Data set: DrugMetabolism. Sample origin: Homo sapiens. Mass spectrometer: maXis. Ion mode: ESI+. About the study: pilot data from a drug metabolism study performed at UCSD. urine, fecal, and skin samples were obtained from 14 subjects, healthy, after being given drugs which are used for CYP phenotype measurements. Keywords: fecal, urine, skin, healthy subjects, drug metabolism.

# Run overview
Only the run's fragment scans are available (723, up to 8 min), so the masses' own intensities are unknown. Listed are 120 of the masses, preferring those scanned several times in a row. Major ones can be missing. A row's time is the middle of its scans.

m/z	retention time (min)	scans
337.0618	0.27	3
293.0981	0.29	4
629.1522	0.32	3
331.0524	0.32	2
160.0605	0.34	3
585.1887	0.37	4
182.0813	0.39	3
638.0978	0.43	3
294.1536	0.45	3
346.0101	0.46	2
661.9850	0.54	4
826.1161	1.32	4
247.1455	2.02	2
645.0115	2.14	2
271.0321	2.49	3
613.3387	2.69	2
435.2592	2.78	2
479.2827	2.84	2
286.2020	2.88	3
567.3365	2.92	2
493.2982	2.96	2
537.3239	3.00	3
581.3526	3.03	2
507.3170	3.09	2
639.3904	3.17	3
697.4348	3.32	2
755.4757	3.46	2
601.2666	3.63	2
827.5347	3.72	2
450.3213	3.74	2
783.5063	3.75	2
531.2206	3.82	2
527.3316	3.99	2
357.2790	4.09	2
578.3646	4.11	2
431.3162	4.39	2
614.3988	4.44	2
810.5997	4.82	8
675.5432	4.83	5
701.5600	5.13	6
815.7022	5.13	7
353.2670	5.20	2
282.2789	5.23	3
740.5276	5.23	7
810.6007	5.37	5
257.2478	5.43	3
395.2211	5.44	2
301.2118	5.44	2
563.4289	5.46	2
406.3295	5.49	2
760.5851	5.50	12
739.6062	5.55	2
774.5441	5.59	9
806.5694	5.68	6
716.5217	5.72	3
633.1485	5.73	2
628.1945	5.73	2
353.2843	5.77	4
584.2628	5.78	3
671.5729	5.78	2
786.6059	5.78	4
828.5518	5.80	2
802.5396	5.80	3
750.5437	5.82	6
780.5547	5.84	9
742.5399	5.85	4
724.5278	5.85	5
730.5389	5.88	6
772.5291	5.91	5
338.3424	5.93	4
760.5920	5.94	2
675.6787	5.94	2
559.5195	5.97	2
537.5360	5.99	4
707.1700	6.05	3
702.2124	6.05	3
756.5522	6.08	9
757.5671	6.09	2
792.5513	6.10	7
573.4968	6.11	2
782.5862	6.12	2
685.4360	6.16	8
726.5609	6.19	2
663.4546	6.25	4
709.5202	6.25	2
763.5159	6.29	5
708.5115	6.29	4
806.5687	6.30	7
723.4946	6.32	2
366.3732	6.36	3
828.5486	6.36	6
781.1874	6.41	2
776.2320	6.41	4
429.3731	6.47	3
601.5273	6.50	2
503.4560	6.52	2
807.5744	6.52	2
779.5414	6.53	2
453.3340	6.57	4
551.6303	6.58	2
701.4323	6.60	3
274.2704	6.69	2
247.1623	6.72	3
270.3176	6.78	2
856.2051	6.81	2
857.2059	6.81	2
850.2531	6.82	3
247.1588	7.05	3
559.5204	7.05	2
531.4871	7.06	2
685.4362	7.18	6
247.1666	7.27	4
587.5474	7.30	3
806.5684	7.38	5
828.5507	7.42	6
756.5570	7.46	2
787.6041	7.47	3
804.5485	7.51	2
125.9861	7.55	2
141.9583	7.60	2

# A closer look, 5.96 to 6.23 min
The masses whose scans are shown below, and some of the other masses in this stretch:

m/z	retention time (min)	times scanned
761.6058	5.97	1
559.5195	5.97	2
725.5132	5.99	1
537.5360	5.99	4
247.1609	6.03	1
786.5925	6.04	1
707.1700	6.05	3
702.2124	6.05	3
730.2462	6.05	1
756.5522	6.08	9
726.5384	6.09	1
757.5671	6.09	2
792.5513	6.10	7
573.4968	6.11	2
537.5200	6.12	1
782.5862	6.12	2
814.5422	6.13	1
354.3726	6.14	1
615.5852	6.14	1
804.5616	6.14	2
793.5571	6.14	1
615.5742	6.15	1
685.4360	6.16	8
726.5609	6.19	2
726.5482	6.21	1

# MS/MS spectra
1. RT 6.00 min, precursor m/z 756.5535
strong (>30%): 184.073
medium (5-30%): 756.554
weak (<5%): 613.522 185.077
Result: phosphatidylcholine; PC 34:3; C42H78NO8P; [M+H]+. Sum composition; the individual chains are not resolved.
Peaks: 613.522 C40H69O4+; 756.554 C42H79NO8P+ (precursor)

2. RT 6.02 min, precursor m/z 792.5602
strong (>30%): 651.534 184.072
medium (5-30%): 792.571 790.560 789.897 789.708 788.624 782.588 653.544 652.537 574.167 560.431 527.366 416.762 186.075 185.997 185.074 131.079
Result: Ion formula C45H79NO8P+; adduct and structure open. Confidence 0.92. Likely class: Glycerophospholipids. This scan alone may not settle the call.
Peaks: 184.072 C5H15NO4P+; 560.431 C34H58NO5+; 651.534 C43H71O4+ (C2H8NO4P lost)

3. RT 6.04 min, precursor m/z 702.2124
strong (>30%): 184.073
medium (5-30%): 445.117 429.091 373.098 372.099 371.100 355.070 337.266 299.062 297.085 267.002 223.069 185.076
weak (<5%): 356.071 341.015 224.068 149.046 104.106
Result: Reads as siloxane background ion. This scan alone may not settle the call. Confidence 0.93.

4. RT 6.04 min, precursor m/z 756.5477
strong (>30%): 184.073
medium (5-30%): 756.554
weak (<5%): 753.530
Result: Likely formula C42H78NO8P ([M+H]+, ion C42H79NO8P+). Confidence 0.97. Likely class: Glycerophospholipids.

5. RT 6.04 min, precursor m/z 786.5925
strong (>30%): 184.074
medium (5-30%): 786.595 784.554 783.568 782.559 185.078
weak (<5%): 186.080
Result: Best ion formula, uncertain: C44H85NO8P+. Confidence 0.86. Likely class: Glycerophospholipids.

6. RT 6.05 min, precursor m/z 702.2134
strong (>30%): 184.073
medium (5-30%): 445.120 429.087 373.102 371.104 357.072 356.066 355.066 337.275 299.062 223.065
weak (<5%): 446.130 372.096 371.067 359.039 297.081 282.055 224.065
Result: Reads as siloxane background ion. This scan alone may not settle the call. Confidence 0.93.

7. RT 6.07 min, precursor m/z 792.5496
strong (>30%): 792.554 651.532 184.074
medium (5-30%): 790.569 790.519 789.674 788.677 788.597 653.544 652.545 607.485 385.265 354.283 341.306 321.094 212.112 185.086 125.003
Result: Best ion formula, uncertain: C45H79NO8P+. Confidence 0.83. Likely class: Glycerophospholipids.
Peaks: 651.532 C43H71O4+ (C2H8NO4P lost); 792.554 C45H79NO8P+ (precursor)

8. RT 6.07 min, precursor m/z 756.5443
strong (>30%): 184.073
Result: Likely formula C42H78NO8P ([M+H]+, ion C42H79NO8P+). Confidence 0.97. Likely class: Glycerophospholipids.

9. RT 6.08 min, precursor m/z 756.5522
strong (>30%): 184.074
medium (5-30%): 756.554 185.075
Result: Lipid: PC 34:3 (C42H78NO8P, [M+H]+). Only the total of carbons and double bonds is known.

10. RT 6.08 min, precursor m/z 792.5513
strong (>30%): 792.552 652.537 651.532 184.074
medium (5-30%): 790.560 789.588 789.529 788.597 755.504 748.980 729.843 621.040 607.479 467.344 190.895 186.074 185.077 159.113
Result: Ion formula C45H79NO8P+; adduct and structure open. Confidence 0.97. Likely class: Glycerophospholipids.
Peaks: 186.074 C8H12NO4+; 651.532 C43H71O4+ (C2H8NO4P lost); 652.537 C39H75NO4P+ (C6H4O4 lost); 792.552 C45H79NO8P+ (precursor)

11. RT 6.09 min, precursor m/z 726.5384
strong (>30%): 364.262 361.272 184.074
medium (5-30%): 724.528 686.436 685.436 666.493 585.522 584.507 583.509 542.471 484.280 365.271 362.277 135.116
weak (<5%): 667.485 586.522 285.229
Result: Best ion formula, uncertain: C41H77NO7P+. Confidence 0.83. Likely class: Glycerophospholipids.
Peaks: 135.116 C10H15+; 361.272 C23H37O3+; 484.280 C25H43NO6P+; 583.509 C39H67O3+; 585.522 C39H69O3+ (C2H8NO4P lost)

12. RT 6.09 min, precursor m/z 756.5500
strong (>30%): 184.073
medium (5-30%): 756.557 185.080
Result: PC 34:3, C42H78NO8P, [M+H]+; phosphatidylcholine by its class-specific fragments. Only the total of carbons and double bonds is known.

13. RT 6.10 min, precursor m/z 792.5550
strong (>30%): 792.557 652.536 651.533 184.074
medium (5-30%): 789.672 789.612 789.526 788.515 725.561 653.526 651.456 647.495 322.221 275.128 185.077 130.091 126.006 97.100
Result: Best ion formula, uncertain: C45H79NO8P+. Confidence 0.82. Likely class: Glycerophospholipids.
Peaks: 97.100 C7H13+; 275.128 C16H19O4+; 651.533 C43H71O4+ (C2H8NO4P lost); 652.536 C39H75NO4P+ (C6H4O4 lost); 792.557 C45H79NO8P+ (precursor)

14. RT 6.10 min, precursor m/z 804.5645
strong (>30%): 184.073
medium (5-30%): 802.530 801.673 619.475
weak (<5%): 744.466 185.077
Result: Best ion formula, uncertain: C43H83NO10P+. Confidence 0.63.

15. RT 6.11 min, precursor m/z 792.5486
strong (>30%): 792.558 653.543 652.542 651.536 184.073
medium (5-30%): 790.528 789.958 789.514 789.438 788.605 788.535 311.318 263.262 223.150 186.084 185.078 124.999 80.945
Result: Best ion formula, uncertain: C45H79NO8P+. Confidence 0.83. Likely class: Glycerophospholipids.
Peaks: 124.999 C2H6O4P+; 184.073 C5H15NO4P+; 651.536 C43H71O4+ (C2H8NO4P lost); 792.558 C45H79NO8P+ (precursor)

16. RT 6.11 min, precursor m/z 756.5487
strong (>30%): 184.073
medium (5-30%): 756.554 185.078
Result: phosphatidylcholine; PC 34:3; C42H78NO8P; [M+H]+. Sum composition; the individual chains are not resolved.

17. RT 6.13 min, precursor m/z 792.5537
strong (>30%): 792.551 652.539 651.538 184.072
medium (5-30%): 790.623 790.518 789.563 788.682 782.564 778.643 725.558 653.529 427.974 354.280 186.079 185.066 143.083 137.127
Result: Ion formula C45H79NO8P+; adduct and structure open.

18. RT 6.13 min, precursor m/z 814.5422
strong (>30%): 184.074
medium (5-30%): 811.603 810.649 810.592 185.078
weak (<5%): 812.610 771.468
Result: Ion formula C45H78NNaO8P+; adduct and structure open. Confidence 0.91. Likely class: Glycerophospholipids. Another ion of the same compound would help confirm this.

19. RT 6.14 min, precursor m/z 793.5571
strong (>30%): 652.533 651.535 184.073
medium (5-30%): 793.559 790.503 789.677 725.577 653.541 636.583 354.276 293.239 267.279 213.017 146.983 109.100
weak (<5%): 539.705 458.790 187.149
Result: Best ion formula, uncertain: C45H79NO8P+. Confidence 0.88. Likely class: Glycerophospholipids. What was isolated is the M+1 isotope of that ion.

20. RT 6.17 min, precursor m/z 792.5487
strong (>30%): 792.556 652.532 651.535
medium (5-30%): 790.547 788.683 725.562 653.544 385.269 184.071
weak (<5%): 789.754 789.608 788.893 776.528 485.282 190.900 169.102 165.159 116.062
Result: Ion formula C45H79NO8P+; adduct and structure open. Confidence 0.92. Likely class: Glycerophospholipids.
Peaks: 184.071 C5H15NO4P+; 651.535 C43H71O4+ (C2H8NO4P lost); 792.556 C45H79NO8P+ (precursor)

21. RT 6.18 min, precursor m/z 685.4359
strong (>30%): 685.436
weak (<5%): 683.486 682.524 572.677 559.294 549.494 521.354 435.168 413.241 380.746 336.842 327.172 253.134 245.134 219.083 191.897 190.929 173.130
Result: Ion formula C42H63NaO4P+; adduct and structure open. Another ion of the same compound would help confirm this.

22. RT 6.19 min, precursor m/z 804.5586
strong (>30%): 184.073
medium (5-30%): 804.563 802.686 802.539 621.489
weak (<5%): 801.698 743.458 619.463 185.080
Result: Probably PC 38:7, C46H78NO8P, as [M+H]+. This scan alone may not settle the call. Confidence 0.80.
Peaks: 185.080 C9H13O4+

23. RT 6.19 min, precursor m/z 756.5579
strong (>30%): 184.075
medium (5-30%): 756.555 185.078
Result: Likely formula C42H78NO8P ([M+H]+, ion C42H79NO8P+). Confidence 0.93. Likely class: Glycerophospholipids.

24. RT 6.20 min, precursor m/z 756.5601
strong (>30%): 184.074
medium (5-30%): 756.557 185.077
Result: A weak lead: PC 34:3, C42H78NO8P, [M+H]+. This scan alone may not settle the call. Confidence 0.66.

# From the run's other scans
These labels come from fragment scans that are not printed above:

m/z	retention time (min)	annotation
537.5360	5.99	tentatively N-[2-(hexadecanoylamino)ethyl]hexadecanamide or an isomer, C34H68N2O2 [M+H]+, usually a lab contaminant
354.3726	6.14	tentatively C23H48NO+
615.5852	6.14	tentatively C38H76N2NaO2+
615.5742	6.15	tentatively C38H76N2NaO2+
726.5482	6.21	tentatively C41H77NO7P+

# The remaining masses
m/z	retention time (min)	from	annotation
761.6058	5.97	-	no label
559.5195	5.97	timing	probably [M+Na]+ of the molecule that gives 537.5360 (tentatively N-[2-(hexadecanoylamino)ethyl]hexadecanamide or an isomer), usually a lab contaminant
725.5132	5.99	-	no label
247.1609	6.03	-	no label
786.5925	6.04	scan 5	tentatively C44H85NO8P+
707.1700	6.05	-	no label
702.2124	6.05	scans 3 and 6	probably a siloxane background ion
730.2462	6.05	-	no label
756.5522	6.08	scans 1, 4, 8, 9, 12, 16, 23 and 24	PC 34:3, C42H78NO8P [M+H]+
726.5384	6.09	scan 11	tentatively C41H77NO7P+
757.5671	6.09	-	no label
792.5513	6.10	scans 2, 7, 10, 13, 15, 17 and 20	probably C45H79NO8P+
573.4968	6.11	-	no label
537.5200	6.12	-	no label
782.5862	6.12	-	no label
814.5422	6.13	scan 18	probably C45H78NNaO8P+
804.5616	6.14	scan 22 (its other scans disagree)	likely PC 38:7, C46H78NO8P [M+H]+
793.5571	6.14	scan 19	perhaps an isotope peak of C45H79NO8P+
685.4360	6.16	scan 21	probably C42H63NaO4P+
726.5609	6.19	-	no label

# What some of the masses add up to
- At 5.99 min, 2 masses probably come from one molecule, tentatively N-[2-(hexadecanoylamino)ethyl]hexadecanamide or an isomer (C34H68N2O2), usually a lab contaminant: 537.5360 [M+H]+ and 559.5195 [M+Na]+.